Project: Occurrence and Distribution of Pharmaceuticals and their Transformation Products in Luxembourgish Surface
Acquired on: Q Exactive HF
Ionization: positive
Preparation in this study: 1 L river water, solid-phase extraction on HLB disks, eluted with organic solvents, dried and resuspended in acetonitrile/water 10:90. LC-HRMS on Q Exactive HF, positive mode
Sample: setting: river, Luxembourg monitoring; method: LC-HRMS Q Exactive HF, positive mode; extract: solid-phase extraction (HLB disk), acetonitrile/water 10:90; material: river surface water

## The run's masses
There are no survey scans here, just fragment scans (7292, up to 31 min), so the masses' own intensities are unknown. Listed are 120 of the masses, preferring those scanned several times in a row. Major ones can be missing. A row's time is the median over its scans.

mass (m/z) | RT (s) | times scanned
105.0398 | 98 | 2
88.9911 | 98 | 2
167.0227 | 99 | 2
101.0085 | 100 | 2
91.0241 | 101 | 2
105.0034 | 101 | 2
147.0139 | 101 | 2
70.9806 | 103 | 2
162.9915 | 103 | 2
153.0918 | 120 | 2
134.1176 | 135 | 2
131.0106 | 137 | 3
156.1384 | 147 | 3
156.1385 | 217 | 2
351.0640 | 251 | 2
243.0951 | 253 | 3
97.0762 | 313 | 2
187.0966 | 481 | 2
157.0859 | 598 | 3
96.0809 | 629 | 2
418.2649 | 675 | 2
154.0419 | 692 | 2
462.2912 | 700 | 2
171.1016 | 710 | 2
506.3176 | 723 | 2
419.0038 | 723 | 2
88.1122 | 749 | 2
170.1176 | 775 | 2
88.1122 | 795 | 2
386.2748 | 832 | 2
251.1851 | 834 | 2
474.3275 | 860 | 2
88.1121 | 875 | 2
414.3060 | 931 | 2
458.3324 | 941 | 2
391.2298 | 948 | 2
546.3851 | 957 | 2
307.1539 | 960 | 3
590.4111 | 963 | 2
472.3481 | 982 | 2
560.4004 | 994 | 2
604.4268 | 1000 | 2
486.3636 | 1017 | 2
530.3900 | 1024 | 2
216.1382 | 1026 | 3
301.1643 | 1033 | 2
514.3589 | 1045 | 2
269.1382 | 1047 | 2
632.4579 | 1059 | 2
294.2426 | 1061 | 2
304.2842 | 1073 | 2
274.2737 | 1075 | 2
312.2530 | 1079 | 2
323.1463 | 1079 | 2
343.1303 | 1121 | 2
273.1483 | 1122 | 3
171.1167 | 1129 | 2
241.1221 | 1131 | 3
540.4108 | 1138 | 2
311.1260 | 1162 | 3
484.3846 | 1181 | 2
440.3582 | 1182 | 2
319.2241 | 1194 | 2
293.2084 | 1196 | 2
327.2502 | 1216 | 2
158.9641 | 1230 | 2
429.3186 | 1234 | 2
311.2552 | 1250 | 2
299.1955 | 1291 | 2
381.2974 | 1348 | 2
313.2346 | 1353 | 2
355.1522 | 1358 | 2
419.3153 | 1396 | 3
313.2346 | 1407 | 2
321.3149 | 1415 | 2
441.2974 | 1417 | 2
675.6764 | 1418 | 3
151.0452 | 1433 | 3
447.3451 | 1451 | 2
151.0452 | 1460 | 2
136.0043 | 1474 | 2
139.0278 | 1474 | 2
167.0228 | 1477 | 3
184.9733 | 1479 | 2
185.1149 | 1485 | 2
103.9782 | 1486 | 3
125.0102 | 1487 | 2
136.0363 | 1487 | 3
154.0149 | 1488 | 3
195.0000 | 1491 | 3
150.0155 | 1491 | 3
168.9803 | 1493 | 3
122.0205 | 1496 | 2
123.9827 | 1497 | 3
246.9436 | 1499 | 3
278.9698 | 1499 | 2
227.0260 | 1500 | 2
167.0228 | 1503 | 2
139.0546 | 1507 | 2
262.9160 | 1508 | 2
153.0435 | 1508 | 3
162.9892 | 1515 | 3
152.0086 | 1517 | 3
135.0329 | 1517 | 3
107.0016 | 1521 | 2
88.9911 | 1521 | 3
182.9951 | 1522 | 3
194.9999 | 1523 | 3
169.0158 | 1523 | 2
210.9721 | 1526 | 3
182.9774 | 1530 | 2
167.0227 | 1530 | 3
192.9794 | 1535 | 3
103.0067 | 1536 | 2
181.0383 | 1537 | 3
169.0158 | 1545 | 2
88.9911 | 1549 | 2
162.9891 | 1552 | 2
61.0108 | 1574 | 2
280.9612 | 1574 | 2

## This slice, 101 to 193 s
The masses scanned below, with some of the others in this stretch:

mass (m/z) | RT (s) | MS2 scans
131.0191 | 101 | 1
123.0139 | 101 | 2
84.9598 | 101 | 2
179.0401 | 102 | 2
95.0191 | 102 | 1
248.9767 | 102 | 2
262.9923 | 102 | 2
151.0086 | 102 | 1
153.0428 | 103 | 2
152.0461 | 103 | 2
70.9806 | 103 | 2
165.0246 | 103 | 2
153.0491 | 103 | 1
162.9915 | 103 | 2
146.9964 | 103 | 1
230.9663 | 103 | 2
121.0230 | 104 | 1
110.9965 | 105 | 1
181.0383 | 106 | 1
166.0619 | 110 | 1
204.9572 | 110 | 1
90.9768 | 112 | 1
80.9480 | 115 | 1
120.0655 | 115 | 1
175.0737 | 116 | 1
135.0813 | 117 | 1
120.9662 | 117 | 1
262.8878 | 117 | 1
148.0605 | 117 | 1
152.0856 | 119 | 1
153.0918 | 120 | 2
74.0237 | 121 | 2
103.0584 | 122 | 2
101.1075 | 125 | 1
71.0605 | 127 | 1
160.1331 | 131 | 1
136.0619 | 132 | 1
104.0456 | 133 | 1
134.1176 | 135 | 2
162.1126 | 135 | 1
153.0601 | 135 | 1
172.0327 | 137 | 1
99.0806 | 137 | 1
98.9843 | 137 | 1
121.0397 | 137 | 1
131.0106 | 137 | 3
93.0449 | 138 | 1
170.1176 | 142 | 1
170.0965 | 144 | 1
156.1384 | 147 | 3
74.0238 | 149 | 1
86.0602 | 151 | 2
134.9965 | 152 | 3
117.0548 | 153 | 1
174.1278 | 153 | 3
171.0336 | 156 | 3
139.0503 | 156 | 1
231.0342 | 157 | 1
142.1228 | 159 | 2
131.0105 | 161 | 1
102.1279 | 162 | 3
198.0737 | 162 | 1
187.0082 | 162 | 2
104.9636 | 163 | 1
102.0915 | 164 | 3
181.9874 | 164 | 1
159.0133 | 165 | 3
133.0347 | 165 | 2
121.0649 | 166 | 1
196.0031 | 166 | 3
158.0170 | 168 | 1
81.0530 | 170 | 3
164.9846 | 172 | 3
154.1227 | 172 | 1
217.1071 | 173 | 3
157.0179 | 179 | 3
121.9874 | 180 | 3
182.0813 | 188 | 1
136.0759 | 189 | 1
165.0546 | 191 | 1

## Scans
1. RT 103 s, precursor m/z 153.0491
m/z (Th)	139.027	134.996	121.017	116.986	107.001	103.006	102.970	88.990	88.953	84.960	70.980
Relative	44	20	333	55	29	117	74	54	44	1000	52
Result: Ion formula probably C6H6N3O2+. What was isolated is the M+1 isotope of that ion.

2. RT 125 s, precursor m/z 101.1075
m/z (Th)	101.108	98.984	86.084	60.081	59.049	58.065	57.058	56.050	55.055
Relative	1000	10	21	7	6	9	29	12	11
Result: Composition C5H13N2+; not identified further. (p = 0.99).
Annotated peaks: 55.055 = C4H7+ (loss of CH6N2); 56.050 = C3H6N+ (loss of C2H7N); 58.065 = C3H8N+ (loss of C2H5N); 60.081 = C3H10N+ (loss of C2H3N); 101.108 = precursor

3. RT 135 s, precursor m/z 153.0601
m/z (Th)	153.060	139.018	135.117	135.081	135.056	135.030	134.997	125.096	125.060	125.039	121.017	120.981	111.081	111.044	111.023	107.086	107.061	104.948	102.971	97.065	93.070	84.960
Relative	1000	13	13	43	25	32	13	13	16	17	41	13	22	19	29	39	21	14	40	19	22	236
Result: Ion formula probably C5H6N5O+. What was isolated is the M+1 isotope of that ion.

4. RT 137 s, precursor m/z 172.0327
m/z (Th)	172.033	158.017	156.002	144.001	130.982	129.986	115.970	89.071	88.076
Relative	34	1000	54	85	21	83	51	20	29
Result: Composition C3H7N3NaO4+; not identified further. Another ion of the same compound would help confirm this. (p = 0.93)

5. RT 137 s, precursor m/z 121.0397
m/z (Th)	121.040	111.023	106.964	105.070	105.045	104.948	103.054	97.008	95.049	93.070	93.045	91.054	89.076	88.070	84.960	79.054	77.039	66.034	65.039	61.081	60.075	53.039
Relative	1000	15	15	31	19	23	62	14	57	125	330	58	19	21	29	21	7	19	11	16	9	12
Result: Composition C6H5N2O+; not identified further. (p = 0.99).
Annotated peaks: 66.034 = C4H4N+ (loss of C2HNO); 93.045 = C5H5N2+ (loss of CO); 121.040 = precursor

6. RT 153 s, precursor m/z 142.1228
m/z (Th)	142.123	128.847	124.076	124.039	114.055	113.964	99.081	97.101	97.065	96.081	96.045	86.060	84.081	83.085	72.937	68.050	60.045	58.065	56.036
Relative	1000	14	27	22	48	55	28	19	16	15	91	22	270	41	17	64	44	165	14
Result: Likely formula C8H15NO ([M+H]+, ion C8H16NO+). (p = 0.74).
Annotated peaks: 58.065 = C3H8N+ (loss of C5H8O); 60.045 = C2H6NO+ (loss of C6H10); 68.050 = C4H6N+ (loss of C4H10O); 83.085 = C6H11+ (loss of C2H5NO); 84.081 = C5H10N+ (loss of C3H6O); 86.060 = C4H8NO+ (loss of C4H8); 96.081 = C6H10N+ (loss of C2H6O); 97.065 = C6H9O+ (loss of C2H7N); 97.101 = C7H13+ (loss of CH3NO); 99.081 = C6H11O+ (loss of C2H5N); 142.123 = precursor

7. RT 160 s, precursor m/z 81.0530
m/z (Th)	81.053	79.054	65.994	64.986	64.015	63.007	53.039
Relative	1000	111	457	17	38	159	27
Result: Ion formula probably C5H6N+. What was isolated is the M+1 isotope of that ion.

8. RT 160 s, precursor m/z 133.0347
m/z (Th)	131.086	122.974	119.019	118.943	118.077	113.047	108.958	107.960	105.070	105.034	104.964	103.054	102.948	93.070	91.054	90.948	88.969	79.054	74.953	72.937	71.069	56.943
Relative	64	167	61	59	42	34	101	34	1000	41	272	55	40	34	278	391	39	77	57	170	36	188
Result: No annotation.

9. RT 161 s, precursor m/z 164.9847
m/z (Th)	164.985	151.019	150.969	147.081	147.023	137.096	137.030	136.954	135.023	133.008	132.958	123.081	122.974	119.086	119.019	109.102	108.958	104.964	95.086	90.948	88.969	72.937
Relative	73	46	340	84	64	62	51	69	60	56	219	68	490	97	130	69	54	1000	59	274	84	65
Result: Reads as iron adduct ion (FeC3H9O4+). (p = 0.97)

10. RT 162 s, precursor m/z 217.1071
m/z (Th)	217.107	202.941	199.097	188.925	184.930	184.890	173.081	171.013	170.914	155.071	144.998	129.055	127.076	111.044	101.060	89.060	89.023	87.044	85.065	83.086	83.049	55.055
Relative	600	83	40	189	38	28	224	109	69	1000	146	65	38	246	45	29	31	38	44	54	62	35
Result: Likely formula C10H16O5 ([M+H]+, ion C10H17O5+). (p = 0.79).
Possible structures (probability): Lactone G (AA-DEG), O=C1CCCCC(=O)OCCOCCO1 as [M+H]+, p=21%; bis(2-hydroxyethyl) hexanedioate, O=C(CCCCC(=O)OCCO)OCCO as [M+H-H2O]+, p=6%; none of these, p=73%
Annotated peaks: 83.049 = C5H7O+; 83.086 = C6H11+; 85.065 = C5H9O+; 101.060 = C5H9O2+; 111.044 = C6H7O2+; 129.055 = C6H9O3+ (loss of C4H8O2); 155.071 = C8H11O3+ (loss of C2H6O2); 173.081 = C8H13O4+ (loss of C2H4O); 217.107 = precursor

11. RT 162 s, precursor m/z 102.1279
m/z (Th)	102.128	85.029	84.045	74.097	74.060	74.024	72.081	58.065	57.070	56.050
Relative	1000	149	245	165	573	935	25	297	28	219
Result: Likely formula C6H15N ([M+H]+, ion C6H16N+).

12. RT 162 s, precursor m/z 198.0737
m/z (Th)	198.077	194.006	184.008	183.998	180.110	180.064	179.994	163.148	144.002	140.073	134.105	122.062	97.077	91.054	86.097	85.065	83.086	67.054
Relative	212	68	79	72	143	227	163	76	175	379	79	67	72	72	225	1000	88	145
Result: Ion formula probably C7H13NNaO4+. (p = 0.59).
Annotated peaks: 67.054 = C5H7+; 83.086 = C6H11+; 85.065 = C5H9O+; 86.097 = C5H12N+; 91.054 = C7H7+; 180.064 = C7H11NNaO3+ (loss of H2O)

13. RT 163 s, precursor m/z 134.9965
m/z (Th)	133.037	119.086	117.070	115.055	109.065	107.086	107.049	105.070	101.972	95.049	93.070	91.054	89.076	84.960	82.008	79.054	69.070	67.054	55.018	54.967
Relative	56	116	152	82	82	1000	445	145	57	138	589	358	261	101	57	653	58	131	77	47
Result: Fragments with one fitting formula: 55.018 C3H3O+.

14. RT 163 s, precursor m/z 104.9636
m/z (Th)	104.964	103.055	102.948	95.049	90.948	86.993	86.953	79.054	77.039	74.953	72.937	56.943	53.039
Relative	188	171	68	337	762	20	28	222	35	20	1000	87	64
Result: Reads as iron adduct ion (FeCH5O2+). (p = 0.97)

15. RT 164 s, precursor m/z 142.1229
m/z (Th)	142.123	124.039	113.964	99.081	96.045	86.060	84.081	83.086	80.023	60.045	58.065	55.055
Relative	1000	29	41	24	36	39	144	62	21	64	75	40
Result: Composition C8H16NO+; not identified further. This scan alone may not settle the call. (p = 0.95).
Possible structures for C8H15NO [M+H]+ (probability): 2,2,5-trimethylpiperidin-3-one, CC1CNC(C)(C)C(=O)C1, p=10%; Retronecanol, CC1CCN2CCC(O)C12, p=9%; conhydrinone, CCC(=O)C1CCCCN1, p=8%; Pelletierine, CC(=O)CC1CCCCN1, p=8%; none of these, p=65%
Annotated peaks: 55.055 = C4H7+ (loss of C4H9NO); 58.065 = C3H8N+ (loss of C5H8O); 60.045 = C2H6NO+ (loss of C6H10); 83.086 = C6H11+ (loss of C2H5NO); 84.081 = C5H10N+ (loss of C3H6O); 86.060 = C4H8NO+ (loss of C4H8); 99.081 = C6H11O+ (loss of C2H5N); 142.123 = precursor

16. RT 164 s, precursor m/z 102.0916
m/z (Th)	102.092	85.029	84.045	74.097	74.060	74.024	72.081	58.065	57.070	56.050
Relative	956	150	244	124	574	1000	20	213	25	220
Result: Composition C5H12NO+; not identified further.

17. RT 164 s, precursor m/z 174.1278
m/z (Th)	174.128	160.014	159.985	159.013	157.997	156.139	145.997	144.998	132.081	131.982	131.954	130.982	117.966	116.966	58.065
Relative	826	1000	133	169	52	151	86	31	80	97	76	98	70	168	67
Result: Ion formula probably C12H16N+. Another ion of the same compound would help confirm this. Much of the strong signal is not assigned to this ion.

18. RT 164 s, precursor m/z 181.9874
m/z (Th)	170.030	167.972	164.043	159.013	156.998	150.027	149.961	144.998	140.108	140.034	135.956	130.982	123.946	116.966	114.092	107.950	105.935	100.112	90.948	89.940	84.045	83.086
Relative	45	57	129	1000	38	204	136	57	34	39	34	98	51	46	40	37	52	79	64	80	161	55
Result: Reads as inorganic or metal-containing ion. This scan alone may not settle the call. (p = 0.78)

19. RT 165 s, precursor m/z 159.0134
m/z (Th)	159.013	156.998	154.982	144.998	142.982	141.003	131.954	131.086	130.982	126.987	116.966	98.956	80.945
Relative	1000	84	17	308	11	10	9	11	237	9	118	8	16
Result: Precursor loses C2H4 to 130.982, C3H6 to 116.966.

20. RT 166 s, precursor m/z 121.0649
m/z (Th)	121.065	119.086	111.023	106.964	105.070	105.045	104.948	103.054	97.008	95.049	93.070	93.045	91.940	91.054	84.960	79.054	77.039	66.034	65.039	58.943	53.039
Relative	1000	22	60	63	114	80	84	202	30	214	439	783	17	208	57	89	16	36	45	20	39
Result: Composition C8H9O+; not identified further.

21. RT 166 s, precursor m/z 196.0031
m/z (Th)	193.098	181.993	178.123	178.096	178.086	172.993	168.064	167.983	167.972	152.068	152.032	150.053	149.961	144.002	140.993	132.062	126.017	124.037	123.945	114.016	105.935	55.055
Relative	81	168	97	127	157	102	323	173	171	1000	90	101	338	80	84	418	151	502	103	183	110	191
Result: Reads as iron adduct ion (FeC4H12O5+). This scan alone may not settle the call. (p = 0.95)

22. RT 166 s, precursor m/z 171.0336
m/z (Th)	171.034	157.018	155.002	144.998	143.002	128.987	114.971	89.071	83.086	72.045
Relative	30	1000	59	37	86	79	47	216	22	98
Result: Reads as calcium adduct ion (CaC7H10NNa+). (p = 0.72)

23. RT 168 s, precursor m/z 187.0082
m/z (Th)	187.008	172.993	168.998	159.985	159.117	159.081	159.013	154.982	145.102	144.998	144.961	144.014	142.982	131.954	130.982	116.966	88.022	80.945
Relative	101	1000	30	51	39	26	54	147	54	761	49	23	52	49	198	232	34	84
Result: Precursor loses CH4O to 154.982, C2H2O to 144.998.

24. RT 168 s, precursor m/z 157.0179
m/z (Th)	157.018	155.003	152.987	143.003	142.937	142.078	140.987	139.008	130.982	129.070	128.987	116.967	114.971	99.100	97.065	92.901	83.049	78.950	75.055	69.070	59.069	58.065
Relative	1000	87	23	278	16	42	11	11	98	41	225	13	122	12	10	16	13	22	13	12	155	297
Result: Precursor loses C2H4 to 128.987, C3H6 to 114.971.

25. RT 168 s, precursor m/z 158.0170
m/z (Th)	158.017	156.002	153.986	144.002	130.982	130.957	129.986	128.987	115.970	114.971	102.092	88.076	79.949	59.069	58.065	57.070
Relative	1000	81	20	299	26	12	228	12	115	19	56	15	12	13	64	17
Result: Reads as metal adduct ion. (p = 0.65)

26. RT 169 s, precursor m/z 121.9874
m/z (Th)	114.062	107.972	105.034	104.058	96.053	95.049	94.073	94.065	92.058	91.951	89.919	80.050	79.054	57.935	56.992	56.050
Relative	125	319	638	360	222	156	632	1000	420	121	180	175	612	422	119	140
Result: No confident match or formula.

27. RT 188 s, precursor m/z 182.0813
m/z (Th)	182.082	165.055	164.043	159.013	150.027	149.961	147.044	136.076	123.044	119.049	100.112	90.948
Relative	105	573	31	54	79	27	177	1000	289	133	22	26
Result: Tyrosine, C9H11NO3, [M+H]+, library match (level 2). SMILES NC(Cc1ccc(O)cc1)C(=O)O. (Carboxylic acids and derivatives).
Annotated peaks: 119.049 = C8H7O+ (loss of CH5NO2); 123.044 = C7H7O2+ (loss of C2H5NO); 136.076 = C8H10NO+ (loss of CH2O2); 147.044 = C9H7O2+ (loss of H2O + NH3); 165.055 = C9H9O3+ (loss of NH3); 182.082 = precursor

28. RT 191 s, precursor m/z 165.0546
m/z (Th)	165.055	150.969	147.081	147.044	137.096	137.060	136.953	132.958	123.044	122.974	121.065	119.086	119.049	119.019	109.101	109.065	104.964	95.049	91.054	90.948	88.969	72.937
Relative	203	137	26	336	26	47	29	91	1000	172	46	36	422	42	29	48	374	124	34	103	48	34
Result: Appears at about the same time as scan 27, and the two masses fit one molecule, C9H11NO3, as [M+H]+ there and [M+H-NH3]+ here. So this ion is probably C9H9O3+.
Annotated peaks: 95.049 = C6H7O+ (loss of C3H2O2); 109.065 = C7H9O+ (loss of C2O2); 119.049 = C8H7O+ (loss of CH2O2); 121.065 = C8H9O+ (loss of CO2); 123.044 = C7H7O2+ (loss of C2H2O); 137.060 = C8H9O2+ (loss of CO); 147.044 = C9H7O2+ (loss of H2O); 165.055 = precursor

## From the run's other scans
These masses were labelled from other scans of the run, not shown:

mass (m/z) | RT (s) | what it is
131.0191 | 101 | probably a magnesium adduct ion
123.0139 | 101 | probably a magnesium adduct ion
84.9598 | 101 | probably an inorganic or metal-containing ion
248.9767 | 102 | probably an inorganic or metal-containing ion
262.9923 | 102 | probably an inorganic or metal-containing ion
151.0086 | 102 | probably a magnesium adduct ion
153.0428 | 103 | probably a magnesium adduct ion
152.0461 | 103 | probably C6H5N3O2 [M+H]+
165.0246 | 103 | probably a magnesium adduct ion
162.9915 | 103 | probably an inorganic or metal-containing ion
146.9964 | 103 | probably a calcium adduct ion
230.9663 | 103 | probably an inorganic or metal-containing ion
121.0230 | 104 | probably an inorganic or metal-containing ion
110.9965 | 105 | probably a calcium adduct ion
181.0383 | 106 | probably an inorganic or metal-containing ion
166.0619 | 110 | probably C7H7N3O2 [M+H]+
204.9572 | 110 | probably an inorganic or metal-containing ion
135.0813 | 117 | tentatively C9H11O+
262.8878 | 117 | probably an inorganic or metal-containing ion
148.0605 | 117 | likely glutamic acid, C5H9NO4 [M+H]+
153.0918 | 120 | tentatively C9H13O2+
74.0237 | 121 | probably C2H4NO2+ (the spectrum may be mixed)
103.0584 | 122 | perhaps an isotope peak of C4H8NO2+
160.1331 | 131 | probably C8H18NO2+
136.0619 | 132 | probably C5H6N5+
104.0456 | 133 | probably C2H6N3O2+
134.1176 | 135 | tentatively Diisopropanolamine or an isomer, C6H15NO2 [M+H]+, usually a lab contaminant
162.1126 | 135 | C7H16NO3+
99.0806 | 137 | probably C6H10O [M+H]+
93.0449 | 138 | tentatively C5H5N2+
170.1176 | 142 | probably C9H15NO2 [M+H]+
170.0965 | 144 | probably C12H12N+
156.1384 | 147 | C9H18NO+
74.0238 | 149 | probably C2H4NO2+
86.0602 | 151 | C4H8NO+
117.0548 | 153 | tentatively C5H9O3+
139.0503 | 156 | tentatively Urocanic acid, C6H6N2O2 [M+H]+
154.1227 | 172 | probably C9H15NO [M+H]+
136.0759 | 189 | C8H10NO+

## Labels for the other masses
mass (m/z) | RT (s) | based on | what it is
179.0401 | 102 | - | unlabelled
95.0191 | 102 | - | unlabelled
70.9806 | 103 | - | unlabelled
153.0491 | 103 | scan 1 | perhaps an isotope peak of C6H6N3O2+
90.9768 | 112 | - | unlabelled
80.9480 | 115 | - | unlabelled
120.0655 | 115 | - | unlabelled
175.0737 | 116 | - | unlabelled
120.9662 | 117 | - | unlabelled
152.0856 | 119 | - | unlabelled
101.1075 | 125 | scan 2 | C5H13N2+
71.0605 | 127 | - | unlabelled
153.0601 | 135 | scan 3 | perhaps an isotope peak of C5H6N5O+
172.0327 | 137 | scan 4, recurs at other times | probably C3H7N3NaO4+ (perhaps background, or a peak's tail)
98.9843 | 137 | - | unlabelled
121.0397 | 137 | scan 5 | C6H5N2O+
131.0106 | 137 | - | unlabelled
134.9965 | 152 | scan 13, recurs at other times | unlabelled (perhaps background, or a peak's tail)
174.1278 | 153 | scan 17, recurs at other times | tentatively C12H16N+ (the spectrum may be mixed) (perhaps background, or a peak's tail)
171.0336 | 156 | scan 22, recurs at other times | probably a calcium adduct ion (perhaps background, or a peak's tail)
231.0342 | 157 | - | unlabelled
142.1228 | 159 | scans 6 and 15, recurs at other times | probably C8H15NO [M+H]+ (perhaps background, or a peak's tail)
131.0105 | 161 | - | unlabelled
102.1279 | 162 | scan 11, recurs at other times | probably C6H15N [M+H]+ (perhaps background, or a peak's tail)
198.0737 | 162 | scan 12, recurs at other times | tentatively C7H13NNaO4+ (perhaps background, or a peak's tail)
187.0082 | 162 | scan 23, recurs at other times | unlabelled (perhaps background, or a peak's tail)
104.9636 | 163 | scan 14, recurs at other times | probably an iron adduct ion (perhaps background, or a peak's tail)
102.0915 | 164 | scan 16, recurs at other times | probably C5H12NO+ (perhaps background, or a peak's tail)
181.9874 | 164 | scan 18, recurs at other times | probably an inorganic or metal-containing ion (perhaps background, or a peak's tail)
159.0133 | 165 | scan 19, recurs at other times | unlabelled (perhaps background, or a peak's tail)
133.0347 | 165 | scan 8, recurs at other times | unlabelled (perhaps background, or a peak's tail)
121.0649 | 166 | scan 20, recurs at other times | probably C8H9O+ (perhaps background, or a peak's tail)
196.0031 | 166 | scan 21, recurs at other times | probably an iron adduct ion (perhaps background, or a peak's tail)
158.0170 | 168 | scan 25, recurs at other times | probably a metal adduct ion (perhaps background, or a peak's tail)
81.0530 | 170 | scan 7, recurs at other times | perhaps an isotope peak of C5H6N+ (perhaps background, or a peak's tail)
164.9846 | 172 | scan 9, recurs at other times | probably an iron adduct ion (perhaps background, or a peak's tail)
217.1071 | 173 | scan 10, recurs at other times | probably C10H16O5 [M+H]+ (perhaps background, or a peak's tail)
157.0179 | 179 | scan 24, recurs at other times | unlabelled (perhaps background, or a peak's tail)
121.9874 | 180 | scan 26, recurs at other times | unlabelled (perhaps background, or a peak's tail)
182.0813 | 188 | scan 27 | putatively Tyrosine, C9H11NO3 [M+H]+
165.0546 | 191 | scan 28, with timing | probably [M+H-NH3]+ of the molecule that gives 182.0813 (putatively Tyrosine)

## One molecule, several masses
- At 188 s, 2 masses probably come from one molecule, putatively Tyrosine (C9H11NO3): 182.0813 [M+H]+ and 165.0546 [M+H-NH3]+.